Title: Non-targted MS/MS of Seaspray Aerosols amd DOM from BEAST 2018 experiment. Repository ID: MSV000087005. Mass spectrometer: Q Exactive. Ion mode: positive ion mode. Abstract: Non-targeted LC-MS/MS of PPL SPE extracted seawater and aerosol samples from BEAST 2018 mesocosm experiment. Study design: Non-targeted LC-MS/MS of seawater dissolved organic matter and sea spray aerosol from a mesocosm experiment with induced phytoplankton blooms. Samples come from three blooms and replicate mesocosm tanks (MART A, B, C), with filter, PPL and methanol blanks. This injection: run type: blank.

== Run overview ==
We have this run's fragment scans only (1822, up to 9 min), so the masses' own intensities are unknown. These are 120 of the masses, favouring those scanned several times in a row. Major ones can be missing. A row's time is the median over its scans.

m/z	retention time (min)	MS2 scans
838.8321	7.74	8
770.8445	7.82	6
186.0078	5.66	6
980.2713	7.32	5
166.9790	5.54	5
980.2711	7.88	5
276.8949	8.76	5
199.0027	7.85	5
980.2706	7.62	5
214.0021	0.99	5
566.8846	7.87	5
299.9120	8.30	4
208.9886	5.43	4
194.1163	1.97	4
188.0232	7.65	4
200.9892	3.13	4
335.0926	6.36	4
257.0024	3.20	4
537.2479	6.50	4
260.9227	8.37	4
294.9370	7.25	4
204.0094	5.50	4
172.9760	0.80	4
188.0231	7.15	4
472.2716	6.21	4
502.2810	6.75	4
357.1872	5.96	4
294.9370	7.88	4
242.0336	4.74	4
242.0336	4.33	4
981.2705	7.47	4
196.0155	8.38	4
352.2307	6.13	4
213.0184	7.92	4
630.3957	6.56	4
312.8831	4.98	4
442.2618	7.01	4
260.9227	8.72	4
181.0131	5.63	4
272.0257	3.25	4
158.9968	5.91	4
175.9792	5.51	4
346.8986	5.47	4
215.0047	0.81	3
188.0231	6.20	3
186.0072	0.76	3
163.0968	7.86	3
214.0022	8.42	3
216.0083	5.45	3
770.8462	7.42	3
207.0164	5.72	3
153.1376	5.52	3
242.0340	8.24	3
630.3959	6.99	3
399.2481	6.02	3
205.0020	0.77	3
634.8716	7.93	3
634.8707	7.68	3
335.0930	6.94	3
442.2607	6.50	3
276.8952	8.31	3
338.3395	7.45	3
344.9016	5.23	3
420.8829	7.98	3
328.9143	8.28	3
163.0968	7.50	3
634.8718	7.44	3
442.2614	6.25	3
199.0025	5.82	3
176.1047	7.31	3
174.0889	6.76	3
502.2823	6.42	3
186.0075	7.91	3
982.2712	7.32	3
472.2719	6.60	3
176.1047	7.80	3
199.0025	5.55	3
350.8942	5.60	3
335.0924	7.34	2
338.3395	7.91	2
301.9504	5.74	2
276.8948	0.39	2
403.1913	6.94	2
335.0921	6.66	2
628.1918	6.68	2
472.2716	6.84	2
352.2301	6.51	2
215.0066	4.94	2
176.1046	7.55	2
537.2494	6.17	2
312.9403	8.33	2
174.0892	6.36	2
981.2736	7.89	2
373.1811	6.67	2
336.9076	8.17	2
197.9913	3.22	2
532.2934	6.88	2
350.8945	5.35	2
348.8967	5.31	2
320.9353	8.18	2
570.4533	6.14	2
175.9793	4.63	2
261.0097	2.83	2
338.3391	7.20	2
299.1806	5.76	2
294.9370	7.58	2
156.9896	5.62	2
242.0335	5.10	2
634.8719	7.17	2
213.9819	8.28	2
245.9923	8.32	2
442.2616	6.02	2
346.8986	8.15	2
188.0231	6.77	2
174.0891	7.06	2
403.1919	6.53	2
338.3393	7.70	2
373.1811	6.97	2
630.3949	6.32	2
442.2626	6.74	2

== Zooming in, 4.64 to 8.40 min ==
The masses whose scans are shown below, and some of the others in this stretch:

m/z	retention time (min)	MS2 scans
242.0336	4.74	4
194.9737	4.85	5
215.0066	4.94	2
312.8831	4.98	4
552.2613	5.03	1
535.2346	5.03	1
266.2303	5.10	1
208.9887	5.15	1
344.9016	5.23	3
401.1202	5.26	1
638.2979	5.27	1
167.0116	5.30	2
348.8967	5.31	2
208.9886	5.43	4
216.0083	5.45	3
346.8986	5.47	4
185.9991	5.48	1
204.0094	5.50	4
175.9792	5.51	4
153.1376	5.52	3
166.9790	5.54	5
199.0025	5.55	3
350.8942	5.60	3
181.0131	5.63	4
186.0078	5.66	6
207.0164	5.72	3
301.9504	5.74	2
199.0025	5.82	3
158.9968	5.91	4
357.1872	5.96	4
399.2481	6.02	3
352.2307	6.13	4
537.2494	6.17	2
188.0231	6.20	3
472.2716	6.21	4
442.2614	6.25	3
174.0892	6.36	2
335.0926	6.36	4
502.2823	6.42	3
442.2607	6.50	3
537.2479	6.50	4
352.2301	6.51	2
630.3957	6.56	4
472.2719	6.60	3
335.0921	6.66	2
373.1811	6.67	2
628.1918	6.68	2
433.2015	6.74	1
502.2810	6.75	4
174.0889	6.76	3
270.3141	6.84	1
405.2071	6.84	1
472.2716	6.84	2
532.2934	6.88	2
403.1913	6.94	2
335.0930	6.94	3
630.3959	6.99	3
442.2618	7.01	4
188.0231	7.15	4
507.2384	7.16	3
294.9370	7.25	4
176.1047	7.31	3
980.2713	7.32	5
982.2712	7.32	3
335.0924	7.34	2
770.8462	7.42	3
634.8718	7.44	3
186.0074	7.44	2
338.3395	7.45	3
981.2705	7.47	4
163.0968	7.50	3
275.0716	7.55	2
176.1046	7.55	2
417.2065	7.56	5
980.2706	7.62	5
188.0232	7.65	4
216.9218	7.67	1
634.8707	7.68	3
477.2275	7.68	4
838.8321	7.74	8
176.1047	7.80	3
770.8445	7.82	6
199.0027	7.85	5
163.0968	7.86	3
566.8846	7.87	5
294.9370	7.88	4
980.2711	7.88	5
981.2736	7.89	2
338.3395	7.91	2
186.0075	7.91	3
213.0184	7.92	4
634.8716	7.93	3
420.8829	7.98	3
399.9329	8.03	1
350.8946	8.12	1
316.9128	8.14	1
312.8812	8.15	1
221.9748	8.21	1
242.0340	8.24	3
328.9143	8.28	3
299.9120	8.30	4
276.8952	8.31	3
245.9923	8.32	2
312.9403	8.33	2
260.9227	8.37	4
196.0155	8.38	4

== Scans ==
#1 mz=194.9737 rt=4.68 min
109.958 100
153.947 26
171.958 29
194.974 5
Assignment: Likely inorganic or metal-containing ion.

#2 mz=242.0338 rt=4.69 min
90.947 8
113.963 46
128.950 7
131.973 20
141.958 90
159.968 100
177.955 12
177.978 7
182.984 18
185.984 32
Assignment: Likely inorganic or metal-containing ion.

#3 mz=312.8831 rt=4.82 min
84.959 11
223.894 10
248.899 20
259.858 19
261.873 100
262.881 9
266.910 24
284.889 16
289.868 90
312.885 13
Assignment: Likely inorganic or metal-containing ion.

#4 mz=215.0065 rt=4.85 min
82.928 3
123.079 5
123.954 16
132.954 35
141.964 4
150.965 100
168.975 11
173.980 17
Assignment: Likely inorganic or metal-containing ion.

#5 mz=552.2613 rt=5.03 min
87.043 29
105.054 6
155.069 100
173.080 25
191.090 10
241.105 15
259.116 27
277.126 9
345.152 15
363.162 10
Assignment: [M+NH4]+ of C24H38O13, probably CC(O)CC(=O)OC(C)CC(=O)OC(C)CC(=O)OC(C)CC(=O)OC(C)CC(=O)OC(C)CC(=O)O. Class: Carboxylic acids and derivatives.
Chance of each structure for C24H38O13 [M+NH4]+:
CC(O)CC(=O)OC(C)CC(=O)OC(C)CC(=O)OC(C)CC(=O)OC(C)CC(=O)OC(C)CC(=O)O 76%
something else 24%
Assigned peaks:
363.162: C16H27O9+
345.152: C16H25O8+
277.126: C12H21O7+
259.116: C12H19O6+
241.105: C12H17O5+
191.090: C8H15O5+
173.080: C8H13O4+
155.069: C8H11O3+
105.054: C4H9O3+
87.043: C4H7O2+

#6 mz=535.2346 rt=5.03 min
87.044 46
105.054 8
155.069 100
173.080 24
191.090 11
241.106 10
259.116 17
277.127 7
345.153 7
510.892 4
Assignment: Comes out with scan 5, and together they fit one molecule, C24H38O13, as [M+NH4]+ there and [M+H]+ here. [M+H]+ of C24H38O13, probably CC(O)CC(=O)OC(C)CC(=O)OC(C)CC(=O)OC(C)CC(=O)OC(C)CC(=O)OC(C)CC(=O)O. Class: Carboxylic acids and derivatives.
Chance of each structure for C24H38O13 [M+H]+:
CC(O)CC(=O)OC(C)CC(=O)OC(C)CC(=O)OC(C)CC(=O)OC(C)CC(=O)OC(C)CC(=O)O 71%
something else 29%
Assigned peaks:
345.153: C16H25O8+
277.127: C12H21O7+
259.116: C12H19O6+
241.106: C12H17O5+
191.090: C8H15O5+
173.080: C8H13O4+
155.069: C8H11O3+
105.054: C4H9O3+
87.044: C4H7O2+

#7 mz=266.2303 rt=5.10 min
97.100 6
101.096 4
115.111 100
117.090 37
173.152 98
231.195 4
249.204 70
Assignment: [M+NH4]+ of C13H28O4, probably Tri(propylene glycol) butyl ether, CCCCOCC(C)OCC(C)OCC(C)O.
Chance of each structure for C13H28O4 [M+NH4]+:
Tri(propylene glycol) butyl ether, CCCCOCC(C)OCC(C)OCC(C)O 71%
3-[3-(3-butoxypropoxy)propoxy]propan-1-ol, CCCCOCCCOCCCOCCCO 8%
something else 21%
Assigned peaks:
249.204: C13H29O4+ (NH3 lost)
173.152: C10H21O2+ from *C(C)COC(C)COCCCC
117.090: C6H13O2+ from *CC(C)OCC(C)O
115.111: C7H15O+ from *C(C)COCCCC
97.100: C7H13+

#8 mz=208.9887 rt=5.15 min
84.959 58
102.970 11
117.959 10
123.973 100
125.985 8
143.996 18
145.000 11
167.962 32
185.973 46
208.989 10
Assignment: Likely inorganic or metal-containing ion.

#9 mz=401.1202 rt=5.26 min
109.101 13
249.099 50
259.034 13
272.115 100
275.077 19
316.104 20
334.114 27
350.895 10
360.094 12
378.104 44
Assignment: No formula scored well. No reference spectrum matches.

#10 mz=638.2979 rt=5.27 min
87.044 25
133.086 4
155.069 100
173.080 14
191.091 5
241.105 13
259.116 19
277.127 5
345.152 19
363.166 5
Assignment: [M+NH4]+ of C28H44O15, probably CC(O)CC(=O)OC(C)CC(=O)OC(C)CC(=O)OC(C)CC(=O)OC(C)CC(=O)OC(C)CC(=O)OC(C)CC(=O)O. Class: Carboxylic acids and derivatives.
Chance of each structure for C28H44O15 [M+NH4]+:
CC(O)CC(=O)OC(C)CC(=O)OC(C)CC(=O)OC(C)CC(=O)OC(C)CC(=O)OC(C)CC(=O)OC(C)CC(=O)O 75%
something else 25%
Assigned peaks:
345.152: C16H25O8+
277.127: C12H21O7+
259.116: C12H19O6+
241.105: C12H17O5+
191.091: C8H15O5+
173.080: C8H13O4+
155.069: C8H11O3+
133.086: C6H13O3+ from *C(C)OC(=O)CC(C)O
87.044: C4H7O2+

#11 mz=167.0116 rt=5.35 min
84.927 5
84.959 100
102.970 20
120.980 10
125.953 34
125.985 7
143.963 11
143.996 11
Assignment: Likely inorganic or metal-containing ion.

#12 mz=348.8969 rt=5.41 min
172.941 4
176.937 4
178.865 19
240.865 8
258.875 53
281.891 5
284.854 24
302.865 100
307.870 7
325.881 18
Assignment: Likely inorganic or metal-containing ion.

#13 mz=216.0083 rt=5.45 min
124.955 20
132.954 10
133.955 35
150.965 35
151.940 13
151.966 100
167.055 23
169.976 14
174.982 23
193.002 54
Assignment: Likely inorganic or metal-containing ion.

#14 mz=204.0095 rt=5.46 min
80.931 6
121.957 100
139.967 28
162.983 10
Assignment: Likely inorganic or metal-containing ion.

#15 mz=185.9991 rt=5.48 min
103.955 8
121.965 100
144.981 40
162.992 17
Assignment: Likely inorganic or metal-containing ion.

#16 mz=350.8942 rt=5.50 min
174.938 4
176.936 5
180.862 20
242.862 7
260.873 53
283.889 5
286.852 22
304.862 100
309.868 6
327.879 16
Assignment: Likely inorganic or metal-containing ion.

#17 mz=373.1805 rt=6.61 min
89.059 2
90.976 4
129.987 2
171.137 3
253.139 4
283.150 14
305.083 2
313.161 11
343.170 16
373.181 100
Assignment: C16H30NaO8+; most likely C16H30O8 as [M+Na]+. No structure assigned.
Assigned peaks:
373.181: C16H30NaO8+ (precursor)
343.170: C15H28NaO7+ (CH2O lost)
313.161: C14H26NaO6+ (C2H4O2 lost)
283.150: C13H24NaO5+ (C3H6O3 lost)
253.139: C12H22NaO4+
171.137: C10H19O2+
89.059: C4H9O2+

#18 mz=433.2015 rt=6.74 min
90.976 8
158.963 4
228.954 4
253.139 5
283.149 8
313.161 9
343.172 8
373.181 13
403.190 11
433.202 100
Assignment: Mass differences fit C2H4O2 to 373.181, C6H12O6 to 253.139. No formula scored well. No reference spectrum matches.

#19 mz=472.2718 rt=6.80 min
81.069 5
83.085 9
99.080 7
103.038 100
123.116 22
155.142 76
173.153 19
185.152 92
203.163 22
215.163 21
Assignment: C20H42NO11+; most likely C20H38O11 as [M+NH4]+. No structure assigned.
Assigned peaks:
215.163: C12H23O3+
203.163: C11H23O3+
185.152: C11H21O2+
173.153: C10H21O2+
155.142: C10H19O+
123.116: C9H15+
103.038: C4H7O3+
99.080: C6H11O+
83.085: C6H11+
81.069: C6H9+

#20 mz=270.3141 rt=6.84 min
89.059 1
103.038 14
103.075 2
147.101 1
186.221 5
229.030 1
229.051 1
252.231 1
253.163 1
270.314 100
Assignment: No formula scored well. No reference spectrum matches.

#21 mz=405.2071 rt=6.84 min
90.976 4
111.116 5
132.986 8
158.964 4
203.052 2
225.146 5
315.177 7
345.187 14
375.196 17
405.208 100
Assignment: Tentative composition C17H34NaO9+.
Assigned peaks:
405.208: C17H34NaO9+ (precursor)
375.196: C16H32NaO8+ (CH2O lost)
345.187: C15H30NaO7+ (C2H4O2 lost)
315.177: C14H28NaO6+ (C3H6O3 lost)
225.146: C11H22NaO3+
203.052: C6H12NaO6+
111.116: C8H15+

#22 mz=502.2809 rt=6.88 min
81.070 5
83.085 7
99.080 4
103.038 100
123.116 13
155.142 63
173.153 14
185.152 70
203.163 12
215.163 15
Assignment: C21H44NO12+; most likely C21H40O12 as [M+NH4]+. No structure assigned.
Assigned peaks:
215.163: C12H23O3+
203.163: C11H23O3+
185.152: C11H21O2+
173.153: C10H21O2+
155.142: C10H19O+
123.116: C9H15+
103.038: C4H7O3+
83.085: C6H11+
81.070: C6H9+

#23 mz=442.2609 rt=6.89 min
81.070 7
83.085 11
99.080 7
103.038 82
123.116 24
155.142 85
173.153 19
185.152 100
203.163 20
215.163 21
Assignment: C19H40NO10+; most likely C19H36O10 as [M+NH4]+. No structure assigned.
Assigned peaks:
215.163: C12H23O3+
203.163: C11H23O3+
185.152: C11H21O2+
173.153: C10H21O2+
155.142: C10H19O+
123.116: C9H15+
103.038: C4H7O3+
99.080: C6H11O+
83.085: C6H11+
81.070: C6H9+

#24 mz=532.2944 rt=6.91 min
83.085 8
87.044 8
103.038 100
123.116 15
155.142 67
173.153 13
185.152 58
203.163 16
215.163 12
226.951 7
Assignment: No formula scored well. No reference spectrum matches.

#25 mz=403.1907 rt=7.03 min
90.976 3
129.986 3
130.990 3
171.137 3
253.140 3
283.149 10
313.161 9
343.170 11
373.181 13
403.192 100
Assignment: Tentative composition C17H32NaO9+.
Assigned peaks:
403.192: C17H32NaO9+ (precursor)
373.181: C16H30NaO8+ (CH2O lost)
343.170: C15H28NaO7+ (C2H4O2 lost)
313.161: C14H26NaO6+ (C3H6O3 lost)
283.149: C13H24NaO5+
253.140: C12H22NaO4+
171.137: C10H19O2+

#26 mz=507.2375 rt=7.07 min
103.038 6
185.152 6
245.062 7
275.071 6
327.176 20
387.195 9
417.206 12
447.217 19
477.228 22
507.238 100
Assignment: C21H40NaO12+; most likely C21H40O12 as [M+Na]+. No structure assigned. Another ion of the same compound would help confirm this.
Assigned peaks:
507.238: C21H40NaO12+ (precursor)
477.228: C20H38NaO11+ (CH2O lost)
447.217: C19H36NaO10+ (C2H4O2 lost)
417.206: C18H34NaO9+ (C3H6O3 lost)
387.195: C17H32NaO8+
327.176: C15H28NaO6+
275.071: C9H16NaO8+
245.062: C8H14NaO7+
185.152: C11H21O2+
103.038: C4H7O3+

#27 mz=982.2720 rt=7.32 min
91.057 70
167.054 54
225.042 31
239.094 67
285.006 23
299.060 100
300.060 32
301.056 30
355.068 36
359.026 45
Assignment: Likely siloxane background ion.

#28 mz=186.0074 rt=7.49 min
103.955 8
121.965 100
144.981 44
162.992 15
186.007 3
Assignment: Likely inorganic or metal-containing ion.

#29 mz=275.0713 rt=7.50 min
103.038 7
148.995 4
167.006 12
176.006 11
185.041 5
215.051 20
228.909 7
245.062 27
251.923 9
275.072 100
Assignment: Mass differences fit CH2O to 245.062, C2H4O2 to 215.051. No formula scored well. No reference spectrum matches.

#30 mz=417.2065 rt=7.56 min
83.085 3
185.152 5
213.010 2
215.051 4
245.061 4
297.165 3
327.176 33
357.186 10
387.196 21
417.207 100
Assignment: Mass differences fit CH2O to 387.196, C2H4O2 to 357.186. Candidate ion formulas, none certain: C24H33O4S+ 0.81. Assuming C24H33O4S+: assigned product ions: 387.196 C23H31O3S+, 357.186 C22H29O2S+, 327.176 C21H27OS+, 297.165 C20H25S+, 245.061 C14H13O2S+, 215.051 C13H11OS+, 185.152 C11H21O2+, 83.085 C6H11+. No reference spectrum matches.

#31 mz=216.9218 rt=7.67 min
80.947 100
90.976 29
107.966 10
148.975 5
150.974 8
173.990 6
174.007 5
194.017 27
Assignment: Likely inorganic or metal-containing ion.

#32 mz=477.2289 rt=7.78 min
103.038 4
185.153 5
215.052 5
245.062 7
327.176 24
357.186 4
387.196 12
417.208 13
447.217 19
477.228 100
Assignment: Tentative composition C20H38NaO11+.
Assigned peaks:
477.228: C20H38NaO11+ (precursor)
447.217: C19H36NaO10+ (CH2O lost)
417.208: C18H34NaO9+ (C2H4O2 lost)
387.196: C17H32NaO8+ (C3H6O3 lost)
357.186: C16H30NaO7+
327.176: C15H28NaO6+
245.062: C8H14NaO7+
215.052: C7H12NaO6+
185.153: C11H21O2+
103.038: C4H7O3+

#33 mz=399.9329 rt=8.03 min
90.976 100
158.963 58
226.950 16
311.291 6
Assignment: Likely inorganic or metal-containing ion.

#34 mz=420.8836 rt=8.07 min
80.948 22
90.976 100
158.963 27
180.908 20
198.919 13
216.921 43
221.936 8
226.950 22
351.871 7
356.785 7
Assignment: Likely inorganic or metal-containing ion.

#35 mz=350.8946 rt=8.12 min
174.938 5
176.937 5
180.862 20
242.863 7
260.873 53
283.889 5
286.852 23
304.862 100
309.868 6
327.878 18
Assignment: Likely inorganic or metal-containing ion.

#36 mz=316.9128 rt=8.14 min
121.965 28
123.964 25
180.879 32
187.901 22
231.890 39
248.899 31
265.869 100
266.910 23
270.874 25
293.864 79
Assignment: Likely inorganic or metal-containing ion.

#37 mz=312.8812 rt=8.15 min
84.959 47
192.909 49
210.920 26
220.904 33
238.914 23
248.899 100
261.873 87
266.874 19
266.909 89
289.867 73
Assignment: Likely inorganic or metal-containing ion.

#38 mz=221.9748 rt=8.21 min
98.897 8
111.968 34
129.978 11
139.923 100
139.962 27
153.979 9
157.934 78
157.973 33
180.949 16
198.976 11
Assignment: Likely inorganic or metal-containing ion.

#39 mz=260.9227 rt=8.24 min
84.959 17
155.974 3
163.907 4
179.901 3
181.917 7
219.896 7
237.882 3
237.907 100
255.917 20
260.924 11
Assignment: Likely inorganic or metal-containing ion.

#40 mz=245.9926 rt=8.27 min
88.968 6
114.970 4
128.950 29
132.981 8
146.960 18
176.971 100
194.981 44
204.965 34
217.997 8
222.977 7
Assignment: Likely inorganic or metal-containing ion.

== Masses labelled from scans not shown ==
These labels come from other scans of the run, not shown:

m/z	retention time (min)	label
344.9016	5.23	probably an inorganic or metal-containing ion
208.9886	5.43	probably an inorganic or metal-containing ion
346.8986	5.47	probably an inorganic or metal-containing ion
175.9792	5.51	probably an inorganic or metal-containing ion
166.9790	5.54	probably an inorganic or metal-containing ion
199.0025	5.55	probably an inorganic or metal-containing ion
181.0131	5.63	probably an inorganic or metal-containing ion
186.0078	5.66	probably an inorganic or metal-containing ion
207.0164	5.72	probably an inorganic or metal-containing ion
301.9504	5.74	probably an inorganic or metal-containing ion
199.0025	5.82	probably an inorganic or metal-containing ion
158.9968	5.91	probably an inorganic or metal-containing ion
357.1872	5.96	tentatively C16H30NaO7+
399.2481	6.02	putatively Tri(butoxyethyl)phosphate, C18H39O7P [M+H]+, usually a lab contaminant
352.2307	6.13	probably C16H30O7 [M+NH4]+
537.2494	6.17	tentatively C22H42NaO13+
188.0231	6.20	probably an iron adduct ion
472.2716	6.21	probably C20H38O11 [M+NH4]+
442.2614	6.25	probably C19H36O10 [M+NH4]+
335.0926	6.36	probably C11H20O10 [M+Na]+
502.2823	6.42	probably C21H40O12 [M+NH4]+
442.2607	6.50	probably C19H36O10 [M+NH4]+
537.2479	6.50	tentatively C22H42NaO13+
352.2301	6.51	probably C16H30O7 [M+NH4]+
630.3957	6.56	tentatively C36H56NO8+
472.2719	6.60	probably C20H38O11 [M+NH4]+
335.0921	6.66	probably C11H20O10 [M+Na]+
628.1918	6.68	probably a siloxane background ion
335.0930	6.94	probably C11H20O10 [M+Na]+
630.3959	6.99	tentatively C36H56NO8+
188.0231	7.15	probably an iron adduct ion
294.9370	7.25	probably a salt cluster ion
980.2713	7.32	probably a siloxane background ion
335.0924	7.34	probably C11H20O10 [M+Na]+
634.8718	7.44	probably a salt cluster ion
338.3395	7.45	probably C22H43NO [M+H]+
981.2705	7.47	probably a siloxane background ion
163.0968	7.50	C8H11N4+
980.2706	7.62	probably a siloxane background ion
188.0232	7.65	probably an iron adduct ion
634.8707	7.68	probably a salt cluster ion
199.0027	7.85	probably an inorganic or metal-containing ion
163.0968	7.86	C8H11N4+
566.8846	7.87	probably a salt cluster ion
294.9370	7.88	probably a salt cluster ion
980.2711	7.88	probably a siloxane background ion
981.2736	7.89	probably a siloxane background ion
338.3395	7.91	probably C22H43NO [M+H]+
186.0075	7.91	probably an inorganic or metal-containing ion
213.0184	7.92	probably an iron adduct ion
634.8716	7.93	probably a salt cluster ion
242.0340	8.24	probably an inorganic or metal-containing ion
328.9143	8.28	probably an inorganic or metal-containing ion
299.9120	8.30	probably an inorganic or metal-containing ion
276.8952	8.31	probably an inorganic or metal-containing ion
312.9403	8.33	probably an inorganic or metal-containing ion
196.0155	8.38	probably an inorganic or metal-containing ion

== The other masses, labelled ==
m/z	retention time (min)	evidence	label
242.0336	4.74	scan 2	probably an inorganic or metal-containing ion
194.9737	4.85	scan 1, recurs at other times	probably an inorganic or metal-containing ion (perhaps background, or a peak's tail)
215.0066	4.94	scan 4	probably an inorganic or metal-containing ion
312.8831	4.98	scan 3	probably an inorganic or metal-containing ion
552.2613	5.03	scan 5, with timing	probably [M+NH4]+ of the molecule that gives 535.2346 (C24H38O13), usually a lab contaminant
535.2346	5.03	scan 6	likely CC(O)CC(=O)OC(C)CC(=O)OC(C)CC(=O)OC(C)CC(=O)OC(C)CC(=O)OC(C)CC(=O)O, C24H38O13 [M+H]+, usually a lab contaminant
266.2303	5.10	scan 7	likely Tri(propylene glycol) butyl ether, C13H28O4 [M+NH4]+, usually a lab contaminant
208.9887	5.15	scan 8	probably an inorganic or metal-containing ion
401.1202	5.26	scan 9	unknown
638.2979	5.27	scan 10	likely CC(O)CC(=O)OC(C)CC(=O)OC(C)CC(=O)OC(C)CC(=O)OC(C)CC(=O)OC(C)CC(=O)OC(C)CC(=O)O, C28H44O15 [M+NH4]+, usually a lab contaminant
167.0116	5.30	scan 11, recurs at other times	probably an inorganic or metal-containing ion (perhaps background, or a peak's tail)
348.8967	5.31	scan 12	probably an inorganic or metal-containing ion
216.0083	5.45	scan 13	probably an inorganic or metal-containing ion
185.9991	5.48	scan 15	probably an inorganic or metal-containing ion
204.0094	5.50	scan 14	probably an inorganic or metal-containing ion
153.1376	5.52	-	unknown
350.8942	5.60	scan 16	probably an inorganic or metal-containing ion
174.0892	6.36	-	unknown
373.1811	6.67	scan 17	probably C16H30O8 [M+Na]+
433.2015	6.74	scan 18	unknown
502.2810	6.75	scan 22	probably C21H40O12 [M+NH4]+
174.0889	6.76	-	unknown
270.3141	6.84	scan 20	unknown
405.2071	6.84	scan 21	tentatively C17H34NaO9+
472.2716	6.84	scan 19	probably C20H38O11 [M+NH4]+
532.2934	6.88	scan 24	unknown
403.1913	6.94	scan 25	tentatively C17H32NaO9+
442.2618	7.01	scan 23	probably C19H36O10 [M+NH4]+
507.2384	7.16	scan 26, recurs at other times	probably C21H40O12 [M+Na]+ (perhaps background, or a peak's tail)
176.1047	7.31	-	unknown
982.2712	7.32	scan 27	probably a siloxane background ion
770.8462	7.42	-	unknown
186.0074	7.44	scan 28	probably an inorganic or metal-containing ion
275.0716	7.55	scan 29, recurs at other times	unknown (perhaps background, or a peak's tail)
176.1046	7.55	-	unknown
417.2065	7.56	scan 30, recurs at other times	unknown (perhaps background, or a peak's tail)
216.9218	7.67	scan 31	probably an inorganic or metal-containing ion
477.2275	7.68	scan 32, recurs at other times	tentatively C20H38NaO11+ (perhaps background, or a peak's tail)
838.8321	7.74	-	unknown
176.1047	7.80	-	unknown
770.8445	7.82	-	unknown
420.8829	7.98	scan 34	probably an inorganic or metal-containing ion
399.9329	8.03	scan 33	probably an inorganic or metal-containing ion
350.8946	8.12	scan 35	probably an inorganic or metal-containing ion
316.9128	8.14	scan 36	probably an inorganic or metal-containing ion
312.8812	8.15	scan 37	probably an inorganic or metal-containing ion
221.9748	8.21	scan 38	probably an inorganic or metal-containing ion
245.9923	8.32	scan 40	probably an inorganic or metal-containing ion
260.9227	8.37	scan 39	probably an inorganic or metal-containing ion

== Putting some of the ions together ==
- At 5.03 min, 2 masses probably come from one molecule, likely CC(O)CC(=O)OC(C)CC(=O)OC(C)CC(=O)OC(C)CC(=O)OC(C)CC(=O)OC(C)CC(=O)O (C24H38O13), usually a lab contaminant: 535.2346 [M+H]+ and 552.2613 [M+NH4]+.